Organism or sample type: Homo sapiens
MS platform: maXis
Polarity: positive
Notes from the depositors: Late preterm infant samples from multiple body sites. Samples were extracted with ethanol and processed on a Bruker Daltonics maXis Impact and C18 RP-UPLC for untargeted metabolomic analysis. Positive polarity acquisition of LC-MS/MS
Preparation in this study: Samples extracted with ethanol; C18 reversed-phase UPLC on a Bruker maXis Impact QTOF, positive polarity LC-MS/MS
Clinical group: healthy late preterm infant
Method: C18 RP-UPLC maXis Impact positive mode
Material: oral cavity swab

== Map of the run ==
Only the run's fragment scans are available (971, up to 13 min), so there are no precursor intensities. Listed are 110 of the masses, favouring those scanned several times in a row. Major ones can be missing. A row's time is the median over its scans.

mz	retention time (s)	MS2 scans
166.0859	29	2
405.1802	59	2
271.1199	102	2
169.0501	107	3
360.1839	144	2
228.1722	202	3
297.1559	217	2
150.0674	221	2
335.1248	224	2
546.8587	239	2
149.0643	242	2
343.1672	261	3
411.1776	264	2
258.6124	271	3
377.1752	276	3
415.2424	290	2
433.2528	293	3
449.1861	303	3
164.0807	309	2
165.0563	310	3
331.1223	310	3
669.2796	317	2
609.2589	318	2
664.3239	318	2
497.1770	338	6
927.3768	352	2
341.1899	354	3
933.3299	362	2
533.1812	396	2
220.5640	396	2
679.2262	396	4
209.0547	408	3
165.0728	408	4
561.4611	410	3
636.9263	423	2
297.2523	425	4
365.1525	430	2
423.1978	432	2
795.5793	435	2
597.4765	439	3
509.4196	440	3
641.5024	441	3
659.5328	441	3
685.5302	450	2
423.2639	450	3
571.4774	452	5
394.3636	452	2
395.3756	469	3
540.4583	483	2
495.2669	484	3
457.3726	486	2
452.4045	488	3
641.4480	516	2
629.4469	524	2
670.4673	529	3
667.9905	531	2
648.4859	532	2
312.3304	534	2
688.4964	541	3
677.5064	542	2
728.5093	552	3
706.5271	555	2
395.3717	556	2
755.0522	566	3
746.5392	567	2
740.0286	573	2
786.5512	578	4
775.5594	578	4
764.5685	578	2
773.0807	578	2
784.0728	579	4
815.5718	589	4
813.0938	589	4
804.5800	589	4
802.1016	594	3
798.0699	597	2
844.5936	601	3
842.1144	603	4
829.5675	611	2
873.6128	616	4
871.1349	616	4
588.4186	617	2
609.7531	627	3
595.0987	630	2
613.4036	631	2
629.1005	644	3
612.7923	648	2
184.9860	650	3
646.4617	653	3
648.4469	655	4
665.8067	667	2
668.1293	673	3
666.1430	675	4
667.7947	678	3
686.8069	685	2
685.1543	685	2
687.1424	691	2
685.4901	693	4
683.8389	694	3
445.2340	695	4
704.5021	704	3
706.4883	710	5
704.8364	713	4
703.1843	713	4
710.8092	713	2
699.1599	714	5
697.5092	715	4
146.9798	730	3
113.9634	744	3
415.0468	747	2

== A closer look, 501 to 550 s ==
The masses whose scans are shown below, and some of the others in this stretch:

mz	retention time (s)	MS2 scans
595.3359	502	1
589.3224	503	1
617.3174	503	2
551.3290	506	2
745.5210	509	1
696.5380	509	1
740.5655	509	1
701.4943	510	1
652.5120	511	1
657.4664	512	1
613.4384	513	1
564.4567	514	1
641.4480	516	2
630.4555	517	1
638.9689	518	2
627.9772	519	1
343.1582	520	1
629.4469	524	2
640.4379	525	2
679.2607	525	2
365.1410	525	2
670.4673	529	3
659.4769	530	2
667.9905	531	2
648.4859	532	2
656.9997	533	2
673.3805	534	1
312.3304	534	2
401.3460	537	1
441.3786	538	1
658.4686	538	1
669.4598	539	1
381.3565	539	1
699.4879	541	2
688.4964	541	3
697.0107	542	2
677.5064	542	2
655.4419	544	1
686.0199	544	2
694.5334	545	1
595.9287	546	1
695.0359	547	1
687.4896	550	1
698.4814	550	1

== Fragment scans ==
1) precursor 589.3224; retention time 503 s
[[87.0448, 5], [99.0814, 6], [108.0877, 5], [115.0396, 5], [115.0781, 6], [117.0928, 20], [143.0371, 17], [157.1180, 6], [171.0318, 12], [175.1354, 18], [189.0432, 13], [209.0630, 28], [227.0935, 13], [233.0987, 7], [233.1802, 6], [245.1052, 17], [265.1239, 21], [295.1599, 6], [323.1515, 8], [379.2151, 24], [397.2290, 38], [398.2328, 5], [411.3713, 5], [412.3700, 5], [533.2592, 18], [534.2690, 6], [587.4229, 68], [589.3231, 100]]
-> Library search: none. Formula: undetermined. Losses from the precursor: C4H8 to 533.2592. Low-mass fragments fit 117.0928 C6H13O2+, 87.0448 C4H7O2+.

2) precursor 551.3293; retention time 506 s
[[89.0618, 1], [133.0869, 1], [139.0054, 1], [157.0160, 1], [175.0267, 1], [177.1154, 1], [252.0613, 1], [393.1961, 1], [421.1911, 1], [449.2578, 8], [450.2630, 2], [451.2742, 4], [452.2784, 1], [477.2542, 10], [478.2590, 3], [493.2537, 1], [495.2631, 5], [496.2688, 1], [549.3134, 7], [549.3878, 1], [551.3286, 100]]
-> Ion C33H44FN2O4+, likely [M+H]+ of C33H43FN2O4; structure open. This scan alone may not settle the call.
Ranked candidates for C33H43FN2O4 [M+H]+: Cc1nc2c(cc(C3CCC(C)(C)CC3)n2C)c(-c2cc(F)c3c(c2C)CCCO3)c1C(OC(C)(C)C)C(=O)O: 0.27; not listed: 0.73
Fragment ions: 551.3286 precursor; 495.2631 C29H36FN2O4+ (C4H8 lost); 493.2537 C29H34FN2O4+ (C4H10 lost); 477.2542 C29H34FN2O3+ (C4H10O lost); 421.1911 C25H26FN2O3+; 393.1961 C24H26FN2O2+

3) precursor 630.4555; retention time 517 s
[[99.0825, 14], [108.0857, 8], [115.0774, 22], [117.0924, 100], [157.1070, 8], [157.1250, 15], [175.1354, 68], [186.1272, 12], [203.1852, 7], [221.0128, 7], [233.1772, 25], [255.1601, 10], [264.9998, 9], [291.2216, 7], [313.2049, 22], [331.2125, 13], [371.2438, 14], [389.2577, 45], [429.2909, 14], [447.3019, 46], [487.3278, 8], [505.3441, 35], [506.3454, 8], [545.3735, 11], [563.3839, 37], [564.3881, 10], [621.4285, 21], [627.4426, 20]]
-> Tentative composition C32H65NNaO9+. Another ion of the same compound would help confirm this.
Fragment ions: 545.3735 C27H54NaO9+ (C5H11N lost); 487.3278 C24H48NaO8+; 389.2577 C20H37O7+; 371.2438 C18H36NaO6+; 233.1772 C12H25O4+; 117.0924 C6H13O2+; 115.0774 C6H11O2+; 99.0825 C6H11O+

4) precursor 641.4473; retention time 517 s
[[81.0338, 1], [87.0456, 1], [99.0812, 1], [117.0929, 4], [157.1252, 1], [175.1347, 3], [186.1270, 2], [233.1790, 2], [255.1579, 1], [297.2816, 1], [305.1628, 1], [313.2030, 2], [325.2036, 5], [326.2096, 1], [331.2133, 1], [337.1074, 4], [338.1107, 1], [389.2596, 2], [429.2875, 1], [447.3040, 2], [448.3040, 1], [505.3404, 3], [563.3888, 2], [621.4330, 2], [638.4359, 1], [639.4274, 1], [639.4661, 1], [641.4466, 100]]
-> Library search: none. Formula: undetermined. Low-mass fragments fit 117.0929 C6H13O2+, 87.0456 C4H7O2+.

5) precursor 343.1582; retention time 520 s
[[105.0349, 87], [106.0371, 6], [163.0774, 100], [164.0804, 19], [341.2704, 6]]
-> Tentatively Di(propylene glycol) dibenzoate, CC(COCC(C)OC(=O)c1ccccc1)OC(=O)c1ccccc1 or a related isomer (C20H22O5, [M+H]+). This scan alone may not settle the call.
Ranked candidates for C20H22O5 [M+H]+: Di(propylene glycol) dibenzoate, CC(COCC(C)OC(=O)c1ccccc1)OC(=O)c1ccccc1: 0.44; 2-(2-benzoyloxypropoxy)propyl benzoate, CC(COC(=O)c1ccccc1)OCC(C)OC(=O)c1ccccc1: 0.08; 3-(3-benzoyloxypropoxy)propyl benzoate, O=C(OCCCOCCCOC(=O)c1ccccc1)c1ccccc1: 0.07; 2-(1-benzoyloxypropan-2-yloxy)propyl benzoate, CC(COC(=O)c1ccccc1)OC(C)COC(=O)c1ccccc1: 0.06; not listed: 0.35
Fragment ions: 163.0774 C10H11O2+; 105.0349 C7H5O+

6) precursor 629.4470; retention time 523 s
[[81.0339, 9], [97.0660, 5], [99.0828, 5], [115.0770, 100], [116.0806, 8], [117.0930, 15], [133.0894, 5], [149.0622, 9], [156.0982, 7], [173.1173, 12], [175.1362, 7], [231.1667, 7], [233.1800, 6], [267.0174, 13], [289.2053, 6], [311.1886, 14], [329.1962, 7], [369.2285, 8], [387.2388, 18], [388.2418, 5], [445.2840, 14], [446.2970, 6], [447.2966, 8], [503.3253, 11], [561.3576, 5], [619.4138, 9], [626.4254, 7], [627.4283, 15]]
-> Tentative composition C36H62NaO7+. This scan alone may not settle the call.
Fragment ions: 311.1886 C17H27O5+; 173.1173 C9H17O3+; 117.0930 C6H13O2+; 115.0770 C6H11O2+; 97.0660 C6H9O+; 81.0339 C5H5O+

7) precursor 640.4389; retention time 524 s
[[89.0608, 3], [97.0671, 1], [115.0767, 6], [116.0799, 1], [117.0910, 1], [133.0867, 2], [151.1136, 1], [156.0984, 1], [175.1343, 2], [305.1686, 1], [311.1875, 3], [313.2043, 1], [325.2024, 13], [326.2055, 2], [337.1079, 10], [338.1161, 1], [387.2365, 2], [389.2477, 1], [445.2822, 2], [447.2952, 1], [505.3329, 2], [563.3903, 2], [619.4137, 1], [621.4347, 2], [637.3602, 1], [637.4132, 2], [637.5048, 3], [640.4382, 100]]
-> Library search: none. Formula: undetermined. Low-mass fragments fit 151.1136 C10H15O+, 89.0608 C4H9O2+.

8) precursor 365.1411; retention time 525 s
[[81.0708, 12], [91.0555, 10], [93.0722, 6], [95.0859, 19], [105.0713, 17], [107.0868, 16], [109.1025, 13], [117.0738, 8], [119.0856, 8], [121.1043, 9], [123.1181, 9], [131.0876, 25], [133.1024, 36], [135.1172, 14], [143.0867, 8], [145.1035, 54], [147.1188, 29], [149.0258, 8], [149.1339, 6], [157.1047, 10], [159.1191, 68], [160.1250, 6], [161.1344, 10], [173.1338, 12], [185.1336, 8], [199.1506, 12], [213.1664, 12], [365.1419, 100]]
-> Tentative composition C22H21O5+.

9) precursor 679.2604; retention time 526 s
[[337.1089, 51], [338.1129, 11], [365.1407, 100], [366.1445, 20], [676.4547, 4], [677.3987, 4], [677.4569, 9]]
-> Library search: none. Formula candidates: C33H43O15+ 0.37.

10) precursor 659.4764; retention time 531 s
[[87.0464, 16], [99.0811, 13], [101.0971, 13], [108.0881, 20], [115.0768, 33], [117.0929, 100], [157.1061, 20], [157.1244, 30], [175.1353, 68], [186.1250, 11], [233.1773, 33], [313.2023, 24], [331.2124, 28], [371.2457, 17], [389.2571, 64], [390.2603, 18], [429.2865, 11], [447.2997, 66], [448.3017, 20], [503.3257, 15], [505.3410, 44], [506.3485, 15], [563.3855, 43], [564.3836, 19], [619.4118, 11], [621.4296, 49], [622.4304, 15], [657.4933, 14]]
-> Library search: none. Formula: undetermined. Low-mass fragments fit 157.1244 C9H17O2+, 117.0929 C6H13O2+.

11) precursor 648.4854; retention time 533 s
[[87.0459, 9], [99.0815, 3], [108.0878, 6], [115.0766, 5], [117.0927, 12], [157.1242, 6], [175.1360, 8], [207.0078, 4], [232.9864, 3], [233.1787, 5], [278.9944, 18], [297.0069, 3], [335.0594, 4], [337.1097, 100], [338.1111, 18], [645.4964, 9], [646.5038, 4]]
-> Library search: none. Formula: undetermined. Low-mass fragments fit 157.1242 C9H17O2+, 87.0459 C4H7O2+.

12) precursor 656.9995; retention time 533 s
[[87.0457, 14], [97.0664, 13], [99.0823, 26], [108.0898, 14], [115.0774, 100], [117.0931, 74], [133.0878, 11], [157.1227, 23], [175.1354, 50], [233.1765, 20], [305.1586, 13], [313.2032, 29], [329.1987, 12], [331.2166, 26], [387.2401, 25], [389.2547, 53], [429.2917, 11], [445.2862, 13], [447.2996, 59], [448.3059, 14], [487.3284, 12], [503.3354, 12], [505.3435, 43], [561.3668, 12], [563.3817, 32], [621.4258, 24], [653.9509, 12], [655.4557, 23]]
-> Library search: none. Formula: undetermined. Low-mass fragments fit 117.0931 C6H13O2+, 115.0774 C6H11O2+, 99.0823 C6H11O+, 87.0457 C4H7O2+.

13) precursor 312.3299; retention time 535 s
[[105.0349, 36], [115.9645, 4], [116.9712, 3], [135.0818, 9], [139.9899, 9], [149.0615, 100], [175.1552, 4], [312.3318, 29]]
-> Ion formula C20H42NO+; adduct and structure open. This scan alone may not settle the call. Some main peaks are unassigned, so the spectrum may be mixed.

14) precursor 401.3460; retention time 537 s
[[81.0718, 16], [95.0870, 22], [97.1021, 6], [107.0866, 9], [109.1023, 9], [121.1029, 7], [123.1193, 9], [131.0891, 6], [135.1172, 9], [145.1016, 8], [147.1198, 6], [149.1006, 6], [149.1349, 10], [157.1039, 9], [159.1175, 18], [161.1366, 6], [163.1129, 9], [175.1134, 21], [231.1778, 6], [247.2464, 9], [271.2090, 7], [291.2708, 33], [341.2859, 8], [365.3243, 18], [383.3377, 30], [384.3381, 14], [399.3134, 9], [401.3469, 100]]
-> Ion C27H45O2+, likely [M+H]+ of C27H44O2; structure open. Likely class: Steroids and steroid derivatives. This scan alone may not settle the call.
Ranked candidates for C27H44O2 [M+H]+: 7-Oxocholesterol, CC(C)CCCC(C)C1CCC2C3C(=O)C=C4CC(O)CCC4(C)C3CCC12C: 0.46; CC(C)CCCC(C)C1CC(O)C2C3CC=C4CC(=O)CCC4(C)C3CCC12C: 0.09; CC(C)CCCC(C)C1CCC2C3=C(C(=O)CC21C)C1(C)CCC(O)CC1CC3: 0.05; CC(C)CCCC(C)C1CCC2C3C(=O)C=C4CCCC(O)C4(C)C3CCC12C: 0.03; not listed: 0.37
Fragment ions: 401.3469 precursor; 365.3243 C27H41+ (2 H2O lost); 341.2859 C24H37O+ (C3H8O lost); 291.2708 C20H35O+; 271.2090 C19H27O+; 175.1134 C12H15O+; 163.1129 C11H15O+; 159.1175 C12H15+; 145.1016 C11H13+; 135.1172 C10H15+; 121.1029 C9H13+; 109.1023 C8H13+; 107.0866 C8H11+; 97.1021 C7H13+; 95.0870 C7H11+; 81.0718 C6H9+

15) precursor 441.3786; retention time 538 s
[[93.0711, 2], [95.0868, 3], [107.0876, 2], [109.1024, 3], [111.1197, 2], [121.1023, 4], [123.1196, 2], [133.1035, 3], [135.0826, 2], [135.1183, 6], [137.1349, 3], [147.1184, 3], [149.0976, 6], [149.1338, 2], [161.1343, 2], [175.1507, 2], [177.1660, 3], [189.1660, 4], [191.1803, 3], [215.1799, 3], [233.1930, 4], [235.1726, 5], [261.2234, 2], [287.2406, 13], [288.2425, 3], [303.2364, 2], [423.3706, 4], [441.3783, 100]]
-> Likely 11-oxo-alpha-amyrin, CC1CCC2(C)CCC3(C)C(=CC(=O)C4C5(C)CCC(O)C(C)(C)C5CCC43C)C2C1C (C30H48O2, [M+H]+). Likely class: Prenol lipids.
Ranked candidates for C30H48O2 [M+H]+: 11-oxo-alpha-amyrin, CC1CCC2(C)CCC3(C)C(=CC(=O)C4C5(C)CCC(O)C(C)(C)C5CCC43C)C2C1C: 0.72; 11-oxo-beta-amyrin, CC1(C)CCC2(C)CCC3(C)C(=CC(=O)C4C5(C)CCC(O)C(C)(C)C5CCC43C)C2C1: 0.16; not listed: 0.12
Fragment ions: 441.3783 precursor; 287.2406 C20H31O+; 261.2234 C18H29O+; 233.1930 C16H25O+; 215.1799 C16H23+; 191.1803 C14H23+; 189.1660 C14H21+; 177.1660 C13H21+; 161.1343 C12H17+; 149.1338 C11H17+; 149.0976 C10H13O+; 147.1184 C11H15+; 135.1183 C10H15+; 135.0826 C9H11O+; 121.1023 C9H13+; 109.1024 C8H13+; 107.0876 C8H11+; 95.0868 C7H11+; 93.0711 C7H9+

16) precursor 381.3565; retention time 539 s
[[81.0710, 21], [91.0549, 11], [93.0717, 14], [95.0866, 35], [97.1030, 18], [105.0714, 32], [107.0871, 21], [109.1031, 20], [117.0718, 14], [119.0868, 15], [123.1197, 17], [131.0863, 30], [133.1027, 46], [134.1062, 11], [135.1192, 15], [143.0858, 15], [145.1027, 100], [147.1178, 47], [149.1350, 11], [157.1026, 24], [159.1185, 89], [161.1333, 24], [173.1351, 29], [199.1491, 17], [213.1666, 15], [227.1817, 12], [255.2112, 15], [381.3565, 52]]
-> Ion C28H45+, likely [M+H-2H2O]+ of C28H48O2; structure open.
Fragment ions: 381.3565 precursor; 255.2112 C19H27+; 227.1817 C17H23+; 213.1666 C16H21+; 199.1491 C15H19+; 161.1333 C12H17+; 159.1185 C12H15+; 157.1026 C12H13+; 147.1178 C11H15+; 145.1027 C11H13+; 143.0858 C11H11+; 133.1027 C10H13+; 131.0863 C10H11+; 119.0868 C9H11+; 117.0718 C9H9+; 109.1031 C8H13+; 107.0871 C8H11+; 105.0714 C8H9+; 97.1030 C7H13+; 95.0866 C7H11+; 93.0717 C7H9+; 91.0549 C7H7+; 81.0710 C6H9+

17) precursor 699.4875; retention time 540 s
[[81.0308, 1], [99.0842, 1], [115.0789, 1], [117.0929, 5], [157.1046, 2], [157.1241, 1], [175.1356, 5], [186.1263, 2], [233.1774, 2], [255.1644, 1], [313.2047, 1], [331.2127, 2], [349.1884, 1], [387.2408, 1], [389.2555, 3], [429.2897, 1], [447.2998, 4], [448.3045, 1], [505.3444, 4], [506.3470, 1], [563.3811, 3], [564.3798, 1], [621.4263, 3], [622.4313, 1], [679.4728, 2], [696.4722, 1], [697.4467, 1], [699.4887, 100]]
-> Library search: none. Formula: undetermined. Low-mass fragments fit 157.1241 C9H17O2+, 117.0929 C6H13O2+.

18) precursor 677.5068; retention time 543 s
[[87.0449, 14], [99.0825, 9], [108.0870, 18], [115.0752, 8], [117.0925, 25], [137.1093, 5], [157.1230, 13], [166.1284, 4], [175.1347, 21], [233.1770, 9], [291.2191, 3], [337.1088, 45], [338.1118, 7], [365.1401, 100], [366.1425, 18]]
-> Tentative composition C37H70N2NaO7+. This scan alone may not settle the call.

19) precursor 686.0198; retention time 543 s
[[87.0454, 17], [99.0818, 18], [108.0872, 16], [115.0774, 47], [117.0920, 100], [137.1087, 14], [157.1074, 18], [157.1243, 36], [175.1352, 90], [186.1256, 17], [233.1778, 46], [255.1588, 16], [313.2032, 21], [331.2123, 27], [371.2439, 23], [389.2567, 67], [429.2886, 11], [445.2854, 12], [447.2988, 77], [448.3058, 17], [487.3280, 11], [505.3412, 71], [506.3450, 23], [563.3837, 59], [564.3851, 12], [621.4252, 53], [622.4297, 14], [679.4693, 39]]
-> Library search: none. Formula: undetermined. Low-mass fragments fit 157.1243 C9H17O2+, 137.1087 C8H13N2+, 115.0774 C6H11O2+, 87.0454 C4H7O2+.

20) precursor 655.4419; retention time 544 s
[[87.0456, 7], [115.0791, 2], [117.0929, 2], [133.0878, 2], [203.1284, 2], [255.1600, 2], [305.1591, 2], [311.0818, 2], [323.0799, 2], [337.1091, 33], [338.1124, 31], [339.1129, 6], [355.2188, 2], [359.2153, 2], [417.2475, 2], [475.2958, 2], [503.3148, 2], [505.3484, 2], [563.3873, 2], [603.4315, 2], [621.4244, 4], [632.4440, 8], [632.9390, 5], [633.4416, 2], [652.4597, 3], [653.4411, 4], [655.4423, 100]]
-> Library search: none. Formula: undetermined. Low-mass fragments fit 117.0929 C6H13O2+, 87.0456 C4H7O2+.

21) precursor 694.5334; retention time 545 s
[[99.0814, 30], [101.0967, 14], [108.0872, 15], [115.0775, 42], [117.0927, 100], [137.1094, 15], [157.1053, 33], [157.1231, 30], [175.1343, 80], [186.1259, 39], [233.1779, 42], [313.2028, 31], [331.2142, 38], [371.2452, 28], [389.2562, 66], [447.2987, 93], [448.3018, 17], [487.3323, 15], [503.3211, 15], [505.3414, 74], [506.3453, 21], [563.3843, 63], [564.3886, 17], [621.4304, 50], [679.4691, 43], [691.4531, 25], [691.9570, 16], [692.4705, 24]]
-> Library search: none. Formula: undetermined. Low-mass fragments fit 137.1094 C8H13N2+, 115.0775 C6H11O2+.

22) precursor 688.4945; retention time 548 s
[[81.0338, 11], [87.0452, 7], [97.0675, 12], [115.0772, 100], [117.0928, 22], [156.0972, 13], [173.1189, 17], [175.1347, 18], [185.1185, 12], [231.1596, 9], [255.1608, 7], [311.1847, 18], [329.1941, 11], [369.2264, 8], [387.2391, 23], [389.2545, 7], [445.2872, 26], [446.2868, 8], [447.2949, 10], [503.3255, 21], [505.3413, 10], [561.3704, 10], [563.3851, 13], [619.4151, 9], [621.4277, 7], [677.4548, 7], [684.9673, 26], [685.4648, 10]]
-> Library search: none. Formula: undetermined. Low-mass fragments fit 117.0928 C6H13O2+, 115.0772 C6H11O2+, 87.0452 C4H7O2+.

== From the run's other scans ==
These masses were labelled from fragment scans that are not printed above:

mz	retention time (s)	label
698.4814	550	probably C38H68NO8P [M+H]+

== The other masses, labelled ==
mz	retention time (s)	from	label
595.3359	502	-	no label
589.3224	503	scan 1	no label
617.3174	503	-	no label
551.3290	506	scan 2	probably C33H43FN2O4 [M+H]+
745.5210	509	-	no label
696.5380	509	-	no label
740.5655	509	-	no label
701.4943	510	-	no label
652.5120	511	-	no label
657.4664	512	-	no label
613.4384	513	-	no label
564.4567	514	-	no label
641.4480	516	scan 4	no label
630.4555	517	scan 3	tentatively C32H65NNaO9+
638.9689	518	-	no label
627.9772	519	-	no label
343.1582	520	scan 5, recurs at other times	tentatively Di(propylene glycol) dibenzoate or an isomer, C20H22O5 [M+H]+, usually a lab contaminant (perhaps background, or a peak's tail)
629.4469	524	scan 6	tentatively C36H62NaO7+
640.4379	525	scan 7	no label
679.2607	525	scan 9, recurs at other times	no label (perhaps background, or a peak's tail)
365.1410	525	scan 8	tentatively C22H21O5+
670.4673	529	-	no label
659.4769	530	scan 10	no label
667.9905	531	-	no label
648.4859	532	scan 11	no label
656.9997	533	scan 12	no label
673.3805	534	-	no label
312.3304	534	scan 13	probably C20H42NO+ (the spectrum may be mixed)
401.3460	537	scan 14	probably C27H44O2 [M+H]+
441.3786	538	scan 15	likely 11-oxo-alpha-amyrin, C30H48O2 [M+H]+
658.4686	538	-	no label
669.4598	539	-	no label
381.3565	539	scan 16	probably C28H48O2 [M+H-2H2O]+
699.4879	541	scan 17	no label
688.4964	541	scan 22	no label
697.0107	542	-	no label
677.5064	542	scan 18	tentatively C37H70N2NaO7+
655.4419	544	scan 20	no label
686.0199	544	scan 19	no label
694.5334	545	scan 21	no label
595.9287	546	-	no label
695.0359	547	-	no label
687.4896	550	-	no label